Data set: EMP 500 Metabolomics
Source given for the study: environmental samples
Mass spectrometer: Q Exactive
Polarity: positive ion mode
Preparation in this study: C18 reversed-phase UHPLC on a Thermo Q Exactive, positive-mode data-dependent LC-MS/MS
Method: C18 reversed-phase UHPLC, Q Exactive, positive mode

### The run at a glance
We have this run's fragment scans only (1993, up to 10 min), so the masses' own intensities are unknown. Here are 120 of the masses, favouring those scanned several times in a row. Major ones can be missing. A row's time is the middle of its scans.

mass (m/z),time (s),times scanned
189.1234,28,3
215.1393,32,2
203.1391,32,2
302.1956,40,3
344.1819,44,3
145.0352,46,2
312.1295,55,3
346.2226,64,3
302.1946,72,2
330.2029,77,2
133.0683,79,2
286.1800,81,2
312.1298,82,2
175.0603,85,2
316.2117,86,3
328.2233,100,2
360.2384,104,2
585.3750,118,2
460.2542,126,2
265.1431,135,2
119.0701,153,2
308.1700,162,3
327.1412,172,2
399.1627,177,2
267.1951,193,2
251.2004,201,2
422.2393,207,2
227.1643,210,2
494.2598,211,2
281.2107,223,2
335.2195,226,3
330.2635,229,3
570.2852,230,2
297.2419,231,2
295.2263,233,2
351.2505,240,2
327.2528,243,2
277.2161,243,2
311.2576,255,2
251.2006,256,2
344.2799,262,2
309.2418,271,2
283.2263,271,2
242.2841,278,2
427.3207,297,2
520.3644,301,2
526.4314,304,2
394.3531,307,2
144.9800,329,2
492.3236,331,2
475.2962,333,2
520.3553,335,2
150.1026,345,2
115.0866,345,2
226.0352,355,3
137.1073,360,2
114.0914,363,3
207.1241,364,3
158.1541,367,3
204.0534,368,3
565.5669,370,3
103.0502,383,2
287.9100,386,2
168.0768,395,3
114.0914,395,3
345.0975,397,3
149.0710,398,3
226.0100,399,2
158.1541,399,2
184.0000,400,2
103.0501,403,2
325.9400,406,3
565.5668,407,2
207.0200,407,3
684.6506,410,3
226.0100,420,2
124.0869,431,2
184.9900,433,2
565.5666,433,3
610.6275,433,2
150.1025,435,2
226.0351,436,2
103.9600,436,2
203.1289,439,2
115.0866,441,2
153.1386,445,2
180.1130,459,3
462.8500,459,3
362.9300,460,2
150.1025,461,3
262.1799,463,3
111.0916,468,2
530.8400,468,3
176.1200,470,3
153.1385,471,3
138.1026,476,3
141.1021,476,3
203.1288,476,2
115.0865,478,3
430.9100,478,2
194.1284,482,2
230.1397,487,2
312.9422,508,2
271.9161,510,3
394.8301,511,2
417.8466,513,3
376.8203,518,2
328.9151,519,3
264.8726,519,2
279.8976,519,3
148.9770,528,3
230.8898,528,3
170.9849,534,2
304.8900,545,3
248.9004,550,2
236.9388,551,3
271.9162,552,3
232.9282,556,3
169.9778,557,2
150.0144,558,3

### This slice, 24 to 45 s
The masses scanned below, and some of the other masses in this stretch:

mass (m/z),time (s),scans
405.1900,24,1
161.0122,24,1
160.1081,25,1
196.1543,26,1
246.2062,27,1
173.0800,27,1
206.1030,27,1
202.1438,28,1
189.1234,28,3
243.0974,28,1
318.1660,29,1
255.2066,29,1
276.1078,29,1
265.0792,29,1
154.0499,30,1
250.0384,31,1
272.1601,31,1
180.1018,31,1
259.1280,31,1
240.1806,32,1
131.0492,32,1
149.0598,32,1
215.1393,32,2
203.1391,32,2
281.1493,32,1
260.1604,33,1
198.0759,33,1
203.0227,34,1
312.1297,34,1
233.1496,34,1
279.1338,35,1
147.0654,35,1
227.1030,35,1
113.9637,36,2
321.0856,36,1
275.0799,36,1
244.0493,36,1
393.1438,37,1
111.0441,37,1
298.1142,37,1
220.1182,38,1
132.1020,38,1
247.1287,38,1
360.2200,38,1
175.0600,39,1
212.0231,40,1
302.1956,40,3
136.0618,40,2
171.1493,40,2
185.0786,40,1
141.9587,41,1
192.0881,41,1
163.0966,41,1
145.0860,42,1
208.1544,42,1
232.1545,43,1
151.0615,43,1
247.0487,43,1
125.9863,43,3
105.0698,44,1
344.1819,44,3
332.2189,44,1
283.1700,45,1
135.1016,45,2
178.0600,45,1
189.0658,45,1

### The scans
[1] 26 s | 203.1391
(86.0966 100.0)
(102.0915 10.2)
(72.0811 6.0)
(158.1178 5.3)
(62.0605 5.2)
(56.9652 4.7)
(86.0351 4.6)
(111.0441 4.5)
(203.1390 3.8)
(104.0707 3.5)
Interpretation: Ion C9H19N2O3+, likely [M+H]+ of C9H18N2O3; structure open. Class: Carboxylic acids and derivatives.
Peaks: 62.0605: C2H8NO+ (loss of C7H11NO2); 72.0811: C4H10N+ (loss of C5H9NO3); 86.0966: C5H12N+ (loss of C4H7NO3); 102.0915: C5H12NO+ (loss of C4H7NO2); 111.0441: C6H7O2+; 158.1178: C8H16NO2+ (loss of CH3NO); 203.1390: precursor
Possible structures for C9H18N2O3 [M+H]+ (probability): 21% Leu-ala, CC(C)CC(N)C(=O)NC(C)C(=O)O; 6% H-ile-ala-oh, CCC(C)C(N)C(=O)NC(C)C(=O)O; 73% other

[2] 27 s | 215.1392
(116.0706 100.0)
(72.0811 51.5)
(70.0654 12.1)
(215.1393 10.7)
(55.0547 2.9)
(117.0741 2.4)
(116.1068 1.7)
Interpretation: Putatively Valylproline (C10H18N2O3, [M+H]+): CC(C)C(N)C(=O)N1CCCC1C(=O)O Stereochemistry is not determined. (Organic acids and derivatives / Carboxylic acids and derivatives).
Peaks: 55.0547: C4H7+ (loss of C6H12N2O3); 70.0654: C4H8N+ pyrrolinium (proline/pyrrolidine immonium); 72.0811: C4H10N+ valine immonium; 116.0706: C5H10NO2+ (piece *N1CCCC1C(=O)O); 215.1393: precursor

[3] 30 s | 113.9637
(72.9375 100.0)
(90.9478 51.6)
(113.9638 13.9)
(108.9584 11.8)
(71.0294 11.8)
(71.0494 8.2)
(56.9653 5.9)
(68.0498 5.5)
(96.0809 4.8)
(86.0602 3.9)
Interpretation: Probably not a sample metabolite as such: iron adduct ion, FeC2H4NO+.

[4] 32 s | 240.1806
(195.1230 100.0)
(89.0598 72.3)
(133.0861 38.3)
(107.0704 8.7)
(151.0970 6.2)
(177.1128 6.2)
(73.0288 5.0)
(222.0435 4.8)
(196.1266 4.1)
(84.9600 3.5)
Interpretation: Likely 3,6,9,12-Tetraoxatetradecan-1-ol, CCOCCOCCOCCOCCO (C10H22O5, [M+NH4]+). Class: Organooxygen compounds.
Peaks: 73.0288: C3H5O2+; 89.0598: C4H9O2+; 107.0704: C4H11O3+ (piece *OCCOCCO); 151.0970: C6H15O4+ (piece *OCCOCCOCCO); 177.1128: C8H17O4+; 195.1230: C8H19O5+ (loss of C2H7N)
Possible structures for C10H22O5 [M+NH4]+ (probability): 72% 3,6,9,12-Tetraoxatetradecan-1-ol, CCOCCOCCOCCOCCO; 28% other

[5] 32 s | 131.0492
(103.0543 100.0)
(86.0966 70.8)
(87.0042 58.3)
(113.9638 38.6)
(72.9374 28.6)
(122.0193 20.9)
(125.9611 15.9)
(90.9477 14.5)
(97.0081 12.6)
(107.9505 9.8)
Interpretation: Neutral losses: CO to 103.0543. Small ions: 103.0543 C8H7+.

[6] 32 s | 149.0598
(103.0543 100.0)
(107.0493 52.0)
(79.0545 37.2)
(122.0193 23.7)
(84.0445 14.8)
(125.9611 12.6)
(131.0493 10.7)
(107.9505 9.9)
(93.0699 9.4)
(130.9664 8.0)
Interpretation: Ion C9H9O2+, likely [M+H]+ of C9H8O2; structure open.
Peaks: 79.0545: C6H7+ (loss of C3H2O2); 93.0699: C7H9+ (loss of C2O2); 103.0543: C8H7+ (loss of CH2O2); 107.0493: C7H7O+ (loss of C2H2O); 131.0493: C9H7O+ (loss of H2O)

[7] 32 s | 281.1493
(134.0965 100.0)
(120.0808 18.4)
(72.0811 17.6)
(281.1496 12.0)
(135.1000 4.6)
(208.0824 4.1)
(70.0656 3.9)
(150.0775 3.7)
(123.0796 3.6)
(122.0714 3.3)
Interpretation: Ion C14H21N2O4+, likely [M+H]+ of C14H20N2O4; structure open. Class: Carboxylic acids and derivatives. This scan alone may not settle the call.
Peaks: 72.0811: C4H10N+; 120.0808: C8H10N+ (loss of C6H11NO4); 134.0965: C9H12N+ (loss of C5H9NO4); 281.1496: precursor
Possible structures for C14H20N2O4 [M+H]+ (probability): 14% Val-Tyr, CC(C)C(N)C(=O)NC(Cc1ccc(O)cc1)C(=O)O; 4% Tyrosyl-Valine, CC(C)C(NC(=O)C(N)Cc1ccc(O)cc1)C(=O)O; 82% other

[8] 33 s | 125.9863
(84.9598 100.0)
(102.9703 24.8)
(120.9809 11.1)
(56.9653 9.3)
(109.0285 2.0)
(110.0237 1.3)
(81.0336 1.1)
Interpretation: Probably not a sample metabolite as such: calcium adduct ion, CaC3H4NO2+.

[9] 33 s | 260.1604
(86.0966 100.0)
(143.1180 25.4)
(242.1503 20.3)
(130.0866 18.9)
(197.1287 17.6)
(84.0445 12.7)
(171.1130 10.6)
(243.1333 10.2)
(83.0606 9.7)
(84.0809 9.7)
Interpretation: Ion C11H22N3O4+, likely [M+H]+ of C11H21N3O4; structure open. Class: Carboxylic acids and derivatives.
Peaks: 83.0606: C4H7N2+ (loss of C7H15NO4); 84.0445: C4H6NO+ (loss of C7H16N2O3); 84.0809: C5H10N+ (loss of C6H12N2O4); 86.0966: C5H12N+ (loss of C6H10N2O4); 130.0866: C6H12NO2+ (loss of C5H10N2O2); 143.1180: C7H15N2O+ (loss of C4H7NO3); 171.1130: C8H15N2O2+ (loss of C3H7NO2); 197.1287: C10H17N2O2+ (loss of CH5NO2); 242.1503: C11H20N3O3+ (loss of H2O); 243.1333: C11H19N2O4+ (loss of NH3)
Possible structures for C11H21N3O4 [M+H]+ (probability): 13% Gln-Ile, CCC(C)C(NC(=O)C(N)CCC(N)=O)C(=O)O; 4% Gln-Leu, CC(C)CC(NC(=O)C(N)CCC(N)=O)C(=O)O; 83% other

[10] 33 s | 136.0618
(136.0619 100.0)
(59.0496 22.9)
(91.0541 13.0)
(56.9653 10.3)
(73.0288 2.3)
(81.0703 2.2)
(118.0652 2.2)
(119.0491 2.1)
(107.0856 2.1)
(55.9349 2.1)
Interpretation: Best ion formula, uncertain: C5H6N5+.

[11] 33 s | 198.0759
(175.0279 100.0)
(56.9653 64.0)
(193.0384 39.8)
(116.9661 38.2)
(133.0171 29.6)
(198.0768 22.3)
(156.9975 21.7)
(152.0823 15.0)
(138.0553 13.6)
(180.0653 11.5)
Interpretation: Best ion formula, uncertain: C9H12NO4+. Some main peaks are unassigned, so the spectrum may be mixed.

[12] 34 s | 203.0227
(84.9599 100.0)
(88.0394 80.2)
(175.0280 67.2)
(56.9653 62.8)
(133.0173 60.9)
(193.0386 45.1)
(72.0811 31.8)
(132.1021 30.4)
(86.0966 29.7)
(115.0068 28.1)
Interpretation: Probably not a sample metabolite as such: calcium adduct ion, CaC6H11O5+.

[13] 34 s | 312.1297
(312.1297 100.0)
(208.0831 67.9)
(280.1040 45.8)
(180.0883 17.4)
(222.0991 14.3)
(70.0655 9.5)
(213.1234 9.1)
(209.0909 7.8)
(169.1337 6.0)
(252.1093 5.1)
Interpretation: Ion C12H18N5O5+, likely [M+H]+ of C12H17N5O5; structure open. Class: Purine nucleosides. This scan alone may not settle the call.
Peaks: 70.0655: C4H8N+; 169.1337: C9H17N2O+ (loss of C3HN3O4); 180.0883: C7H10N5O+ (loss of C5H8O4); 208.0831: C8H10N5O2+ (loss of C4H8O3); 209.0909: C8H11N5O2+•; 213.1234: C10H17N2O3+ (loss of C2HN3O2); 222.0991: C9H12N5O2+ (loss of C3H6O3); 252.1093: C10H14N5O3+ (loss of C2H4O2); 280.1040: C11H14N5O4+ (loss of CH4O); 312.1297: precursor
Possible structures for C12H17N5O5 [M+H]+ (probability): 14% N2,N2-Dimethylguanosine, CN(C)c1nc2c(ncn2C2OC(CO)C(O)C2O)c(=O)[nH]1; 3% OCCNc1ncnc2c1ncn2C1OC(CO)C(O)C1O; 83% other

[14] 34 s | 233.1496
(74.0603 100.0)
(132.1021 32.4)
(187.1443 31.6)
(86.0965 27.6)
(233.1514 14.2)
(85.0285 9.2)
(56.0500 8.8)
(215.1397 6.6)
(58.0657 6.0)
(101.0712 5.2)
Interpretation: Ion C10H21N2O4+, likely [M+H]+ of C10H20N2O4; structure open. Class: Carboxylic acids and derivatives.
Peaks: 56.0500: C3H6N+ (loss of C7H15NO4); 58.0657: C3H8N+ (loss of C7H13NO4); 74.0603: C3H8NO+ (loss of C7H13NO3); 85.0285: C4H5O2+ (loss of C6H16N2O2); 86.0965: C5H12N+ (loss of C5H9NO4); 101.0712: C4H9N2O+ (loss of C6H12O3); 132.1021: C6H14NO2+ (loss of C4H7NO2); 187.1443: C9H19N2O2+ (loss of CH2O2); 215.1397: C10H19N2O3+ (loss of H2O); 233.1514: precursor

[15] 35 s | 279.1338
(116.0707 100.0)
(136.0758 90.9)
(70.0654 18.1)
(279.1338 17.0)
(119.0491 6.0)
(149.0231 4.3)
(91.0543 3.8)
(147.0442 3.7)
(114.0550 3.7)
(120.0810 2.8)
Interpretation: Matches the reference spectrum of tyrosyl-proline. Formula C14H18N2O4, ion [M+H]+, structure C(N)(Cc1ccc(O)cc1)C(=O)N1CCCC1C(=O)O. Class: Carboxylic acids and derivatives.
Peaks: 70.0654: C4H8N+ pyrrolinium (proline/pyrrolidine immonium); 91.0543: C7H7+ benzyl/tropylium; 114.0550: C5H8NO2+ (piece *N1CCCC1C(=O)O); 116.0707: C5H10NO2+ (piece *N1CCCC1C(=O)O); 119.0491: C8H7O+ (loss of C6H12N2O3); 120.0810: C8H10N+ phenylalanine immonium; 136.0758: C8H10NO+ tyrosine immonium; 147.0442: C9H7O2+ (loss of C5H12N2O2); 149.0231: C8H5O3+ (loss of C6H14N2O); 279.1338: precursor

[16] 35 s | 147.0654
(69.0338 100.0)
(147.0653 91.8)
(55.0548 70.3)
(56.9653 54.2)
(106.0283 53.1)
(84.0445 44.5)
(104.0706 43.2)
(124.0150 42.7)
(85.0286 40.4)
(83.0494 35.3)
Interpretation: Composition C6H11O4+; not identified further.

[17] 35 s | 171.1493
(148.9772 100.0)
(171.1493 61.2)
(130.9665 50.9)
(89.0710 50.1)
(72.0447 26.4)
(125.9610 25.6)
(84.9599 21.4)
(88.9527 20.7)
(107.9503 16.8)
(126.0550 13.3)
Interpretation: Best ion formula, uncertain: C9H19N2O+. Some main peaks are unassigned, so the spectrum may be mixed.

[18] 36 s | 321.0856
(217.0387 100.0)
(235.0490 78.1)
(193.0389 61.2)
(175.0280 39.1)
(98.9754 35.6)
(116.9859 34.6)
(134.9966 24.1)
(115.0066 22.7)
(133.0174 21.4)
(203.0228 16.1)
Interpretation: Probably not a sample metabolite as such: calcium adduct ion, CaC11H21O8+.

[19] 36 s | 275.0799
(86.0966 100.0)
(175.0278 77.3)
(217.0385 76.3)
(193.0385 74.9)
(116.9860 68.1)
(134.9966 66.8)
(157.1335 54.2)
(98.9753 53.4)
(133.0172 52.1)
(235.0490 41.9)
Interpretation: Small ions: 86.0966 C5H12N+. Possible markers: 86.0966 (leucine or isoleucine immonium).

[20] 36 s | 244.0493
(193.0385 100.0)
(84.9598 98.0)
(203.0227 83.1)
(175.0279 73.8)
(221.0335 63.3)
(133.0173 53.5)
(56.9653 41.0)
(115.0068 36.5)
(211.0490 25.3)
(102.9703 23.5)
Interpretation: Probably not a sample metabolite as such: calcium adduct ion, CaC8H14NO5+.

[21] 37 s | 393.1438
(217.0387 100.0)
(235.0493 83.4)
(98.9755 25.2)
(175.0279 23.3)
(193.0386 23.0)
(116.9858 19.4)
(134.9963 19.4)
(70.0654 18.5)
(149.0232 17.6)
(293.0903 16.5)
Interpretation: Probably not a sample metabolite as such: calcium adduct ion, CaC15H29O9+.

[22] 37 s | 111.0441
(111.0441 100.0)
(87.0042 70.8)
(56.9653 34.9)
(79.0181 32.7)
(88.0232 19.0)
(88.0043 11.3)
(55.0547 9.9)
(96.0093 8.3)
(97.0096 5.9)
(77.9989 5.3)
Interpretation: Composition C6H7O2+; not identified further. This scan alone may not settle the call. Some main peaks are unassigned, so the spectrum may be mixed.

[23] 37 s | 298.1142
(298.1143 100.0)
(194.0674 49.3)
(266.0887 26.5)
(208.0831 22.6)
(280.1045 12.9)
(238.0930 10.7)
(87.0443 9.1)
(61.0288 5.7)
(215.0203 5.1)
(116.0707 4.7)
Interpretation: Composition C11H16N5O5+; not identified further. This scan alone may not settle the call.
Peaks: 61.0288: C2H5O2+; 87.0443: C4H7O2+; 116.0707: C5H10NO2+ (loss of C6H6N4O3); 194.0674: C7H8N5O2+ (loss of C4H8O3); 208.0831: C8H10N5O2+ (loss of C3H6O3); 238.0930: C9H12N5O3+ (loss of C2H4O2); 266.0887: C10H12N5O4+ (loss of CH4O); 280.1045: C11H14N5O4+ (loss of H2O); 298.1143: precursor

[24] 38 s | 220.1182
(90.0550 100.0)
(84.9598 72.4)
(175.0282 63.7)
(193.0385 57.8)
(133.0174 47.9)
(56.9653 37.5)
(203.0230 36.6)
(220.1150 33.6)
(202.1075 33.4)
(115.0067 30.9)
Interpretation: Tentatively pantothenic acid, CC(C)(CO)C(O)C(=O)NCCC(=O)O or a related isomer (C9H17NO5, [M+H]+). Some main peaks are unassigned, so the spectrum may be mixed.

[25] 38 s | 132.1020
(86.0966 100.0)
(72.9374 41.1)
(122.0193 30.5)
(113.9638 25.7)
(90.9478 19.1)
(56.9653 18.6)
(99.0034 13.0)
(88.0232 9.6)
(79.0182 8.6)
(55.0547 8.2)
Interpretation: Ion C6H14NO2+, likely [M+H]+ of C6H13NO2; structure open. Some main peaks are unassigned, so the spectrum may be mixed.

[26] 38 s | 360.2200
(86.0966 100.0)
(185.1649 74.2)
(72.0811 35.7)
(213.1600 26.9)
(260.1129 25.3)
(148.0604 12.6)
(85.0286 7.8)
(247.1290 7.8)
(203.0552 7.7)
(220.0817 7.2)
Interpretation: Small ions: 86.0966 C5H12N+, 85.0286 C4H5O2+, 72.0811 C4H10N+. Possible markers: 86.0966 (leucine or isoleucine immonium).

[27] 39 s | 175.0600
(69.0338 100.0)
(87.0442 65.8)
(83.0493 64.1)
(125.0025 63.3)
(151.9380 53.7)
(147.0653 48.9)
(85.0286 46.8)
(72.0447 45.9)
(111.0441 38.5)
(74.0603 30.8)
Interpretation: Composition C7H11O5+; not identified further.
Peaks: 69.0338: C4H5O+ (loss of C3H6O4); 83.0493: C5H7O+ (loss of C2H4O4); 85.0286: C4H5O2+ (loss of C3H6O3); 87.0442: C4H7O2+ (loss of C3H4O3); 111.0441: C6H7O2+ (loss of CH2O2 + H2O); 147.0653: C6H11O4+ (loss of CO)
Possible structures (probability): 29% O=COC1COC2C(O)COC12 as [M+H]+; 6% O=COC(CO)C1OCC(O)C1O as [M+H-H2O]+; 3% [2-(3,4-dihydroxyoxolan-2-yl)-2-hydroxyethyl] formate, O=COCC(O)C1OCC(O)C1O as [M+H-H2O]+; 62% other

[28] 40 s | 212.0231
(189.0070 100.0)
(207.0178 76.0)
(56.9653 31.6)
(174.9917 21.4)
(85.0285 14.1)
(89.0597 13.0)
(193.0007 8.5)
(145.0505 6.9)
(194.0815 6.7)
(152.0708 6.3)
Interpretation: Reads as metal adduct ion.

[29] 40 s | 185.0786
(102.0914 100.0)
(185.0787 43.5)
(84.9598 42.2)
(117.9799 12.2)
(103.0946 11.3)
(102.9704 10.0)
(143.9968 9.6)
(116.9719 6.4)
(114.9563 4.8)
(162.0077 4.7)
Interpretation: Composition C7H14NaO4+; not identified further. This ion alone may not settle the call. Some main peaks are unassigned, so the spectrum may be mixed.

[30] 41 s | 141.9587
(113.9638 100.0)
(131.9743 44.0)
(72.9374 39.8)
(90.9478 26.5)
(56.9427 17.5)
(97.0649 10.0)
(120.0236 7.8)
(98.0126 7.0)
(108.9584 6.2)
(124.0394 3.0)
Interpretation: Reads as inorganic or metal-containing ion.

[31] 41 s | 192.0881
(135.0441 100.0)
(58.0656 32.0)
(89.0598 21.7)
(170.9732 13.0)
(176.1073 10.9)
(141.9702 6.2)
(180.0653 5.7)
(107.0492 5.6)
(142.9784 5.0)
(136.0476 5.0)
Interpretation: Composition C8H10N5O+; not identified further. This scan alone may not settle the call.

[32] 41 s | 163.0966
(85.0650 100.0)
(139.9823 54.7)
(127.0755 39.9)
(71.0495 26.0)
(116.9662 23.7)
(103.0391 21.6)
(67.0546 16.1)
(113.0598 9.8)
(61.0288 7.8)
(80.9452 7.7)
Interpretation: Ion C7H15O4+, likely [M+H]+ of C7H14O4; structure open.
Peaks: 61.0288: C2H5O2+ (loss of C5H10O2); 67.0546: C5H7+; 71.0495: C4H7O+ (loss of C3H8O3); 85.0650: C5H9O+ (loss of C2H6O3); 103.0391: C4H7O3+ (loss of C3H8O); 113.0598: C6H9O2+; 127.0755: C7H11O2+ (loss of 2 H2O)
Possible structures for C7H14O4 [M+H]+ (probability): 5% 5-methoxy-6-methyloxane-3,4-diol, COC1C(C)OCC(O)C1O; 4% 4-(2-hydroxyethyl)-5-methoxyoxolan-3-ol, COC1OCC(O)C1CCO; 4% methyl beta-tyvelopyranoside, COC1OC(C)C(O)CC1O; 87% other

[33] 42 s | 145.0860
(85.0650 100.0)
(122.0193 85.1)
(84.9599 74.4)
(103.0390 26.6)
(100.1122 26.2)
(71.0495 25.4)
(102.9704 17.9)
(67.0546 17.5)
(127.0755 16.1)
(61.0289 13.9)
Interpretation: Elutes with scan 32, and together they fit one molecule, C7H14O4, as [M+H]+ there and [M+H-H2O]+ here. That would make the ion C7H13O3+.

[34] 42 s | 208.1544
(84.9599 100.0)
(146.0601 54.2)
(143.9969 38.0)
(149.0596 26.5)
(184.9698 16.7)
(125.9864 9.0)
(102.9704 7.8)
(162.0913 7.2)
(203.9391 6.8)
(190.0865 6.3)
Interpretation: Best ion formula, uncertain: C9H22NO4+. The call may need more than this one scan. Some main peaks are unassigned, so the spectrum may be mixed.

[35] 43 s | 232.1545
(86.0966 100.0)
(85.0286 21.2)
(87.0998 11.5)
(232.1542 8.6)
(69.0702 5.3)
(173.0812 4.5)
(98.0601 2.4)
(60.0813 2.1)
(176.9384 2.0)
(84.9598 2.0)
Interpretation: Composition C11H22NO4+; not identified further.
Peaks: 69.0702: C5H9+ (loss of C6H13NO4); 85.0286: C4H5O2+ (loss of C7H17NO2); 86.0966: C5H12N+ (loss of C6H10O4); 173.0812: C8H13O4+ (loss of C3H9N); 232.1542: precursor

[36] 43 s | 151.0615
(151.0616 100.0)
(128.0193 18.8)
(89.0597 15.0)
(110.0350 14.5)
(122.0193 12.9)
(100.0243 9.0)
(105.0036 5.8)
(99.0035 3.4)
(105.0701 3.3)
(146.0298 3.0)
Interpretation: Best ion formula, uncertain: C6H7N4O+. The call may need more than this one scan.

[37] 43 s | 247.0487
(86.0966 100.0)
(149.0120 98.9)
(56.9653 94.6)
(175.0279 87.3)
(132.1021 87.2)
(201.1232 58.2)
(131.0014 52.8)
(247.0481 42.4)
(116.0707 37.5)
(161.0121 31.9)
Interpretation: Small ions: 116.0707 C5H10NO2+.

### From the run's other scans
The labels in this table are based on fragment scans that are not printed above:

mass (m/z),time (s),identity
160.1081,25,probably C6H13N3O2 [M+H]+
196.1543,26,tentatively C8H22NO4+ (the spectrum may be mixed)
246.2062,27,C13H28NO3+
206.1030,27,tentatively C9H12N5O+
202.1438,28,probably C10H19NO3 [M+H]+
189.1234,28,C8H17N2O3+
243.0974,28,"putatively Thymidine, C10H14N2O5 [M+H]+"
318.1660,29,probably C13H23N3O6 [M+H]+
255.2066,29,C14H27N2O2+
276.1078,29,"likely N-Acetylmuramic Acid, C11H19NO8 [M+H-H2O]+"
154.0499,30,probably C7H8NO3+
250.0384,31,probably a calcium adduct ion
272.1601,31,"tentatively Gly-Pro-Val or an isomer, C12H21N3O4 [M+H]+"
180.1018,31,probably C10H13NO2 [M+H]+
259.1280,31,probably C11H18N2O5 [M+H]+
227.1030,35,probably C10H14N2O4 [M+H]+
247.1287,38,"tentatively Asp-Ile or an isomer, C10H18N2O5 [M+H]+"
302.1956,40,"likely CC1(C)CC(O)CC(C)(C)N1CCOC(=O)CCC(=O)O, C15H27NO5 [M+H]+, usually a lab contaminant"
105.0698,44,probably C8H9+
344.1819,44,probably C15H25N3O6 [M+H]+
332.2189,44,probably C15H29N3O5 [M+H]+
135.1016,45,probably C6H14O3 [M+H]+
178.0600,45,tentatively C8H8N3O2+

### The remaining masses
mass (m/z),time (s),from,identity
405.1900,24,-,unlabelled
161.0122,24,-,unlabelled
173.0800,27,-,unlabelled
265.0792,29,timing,probably [M+Na]+ of the molecule that gives 243.0974 (putatively Thymidine)
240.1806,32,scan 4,"likely 3,6,9,12-Tetraoxatetradecan-1-ol, C10H22O5 [M+NH4]+, usually a lab contaminant"
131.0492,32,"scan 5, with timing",probably [M+H-H2O]+ of the molecule that gives 149.0598 (C9H8O2)
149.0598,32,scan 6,probably C9H8O2 [M+H]+
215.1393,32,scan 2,"putatively Valylproline, C10H18N2O3 [M+H]+"
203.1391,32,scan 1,probably C9H18N2O3 [M+H]+
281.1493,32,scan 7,probably C14H20N2O4 [M+H]+
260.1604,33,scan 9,probably C11H21N3O4 [M+H]+
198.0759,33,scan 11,tentatively C9H12NO4+ (the spectrum may be mixed)
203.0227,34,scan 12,probably a calcium adduct ion
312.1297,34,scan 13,probably C12H17N5O5 [M+H]+
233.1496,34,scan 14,probably C10H20N2O4 [M+H]+
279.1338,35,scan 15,"putatively tyrosyl-proline, C14H18N2O4 [M+H]+"
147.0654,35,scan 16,probably C6H11O4+
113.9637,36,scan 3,probably an iron adduct ion
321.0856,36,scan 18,probably a calcium adduct ion
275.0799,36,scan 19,unlabelled
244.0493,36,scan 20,probably a calcium adduct ion
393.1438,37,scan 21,probably a calcium adduct ion
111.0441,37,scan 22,probably C6H7O2+ (the spectrum may be mixed)
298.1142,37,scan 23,probably C11H16N5O5+
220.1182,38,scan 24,"tentatively pantothenic acid or an isomer, C9H17NO5 [M+H]+ (the spectrum may be mixed)"
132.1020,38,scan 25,probably C6H13NO2 [M+H]+ (the spectrum may be mixed)
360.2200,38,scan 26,unlabelled
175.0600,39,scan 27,C7H11O5+
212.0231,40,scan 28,probably a metal adduct ion
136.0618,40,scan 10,tentatively C5H6N5+
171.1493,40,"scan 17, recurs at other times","tentatively C9H19N2O+ (the spectrum may be mixed) (perhaps background, or a peak's tail)"
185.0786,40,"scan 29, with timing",probably [M+Na]+ of the molecule that gives 163.0966 (C7H14O4)
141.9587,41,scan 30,probably an inorganic or metal-containing ion
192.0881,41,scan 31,probably C8H10N5O+
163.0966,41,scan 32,probably C7H14O4 [M+H]+
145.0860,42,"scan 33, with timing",probably [M+H-H2O]+ of the molecule that gives 163.0966 (C7H14O4)
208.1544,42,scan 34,tentatively C9H22NO4+ (the spectrum may be mixed)
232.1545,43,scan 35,C11H22NO4+
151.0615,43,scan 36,tentatively C6H7N4O+
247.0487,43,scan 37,unlabelled
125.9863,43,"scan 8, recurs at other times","probably a calcium adduct ion (perhaps background, or a peak's tail)"
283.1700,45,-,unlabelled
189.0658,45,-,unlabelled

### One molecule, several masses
- At 28 s, 2 masses probably come from one molecule, putatively Thymidine (C10H14N2O5): 243.0974 [M+H]+ and 265.0792 [M+Na]+.
- At 32 s, 2 masses probably come from one molecule, C9H8O2: 149.0598 [M+H]+ and 131.0492 [M+H-H2O]+.
- At 41 s, 3 masses probably come from one molecule, C7H14O4: 163.0966 [M+H]+, 185.0786 [M+Na]+ and 145.0860 [M+H-H2O]+.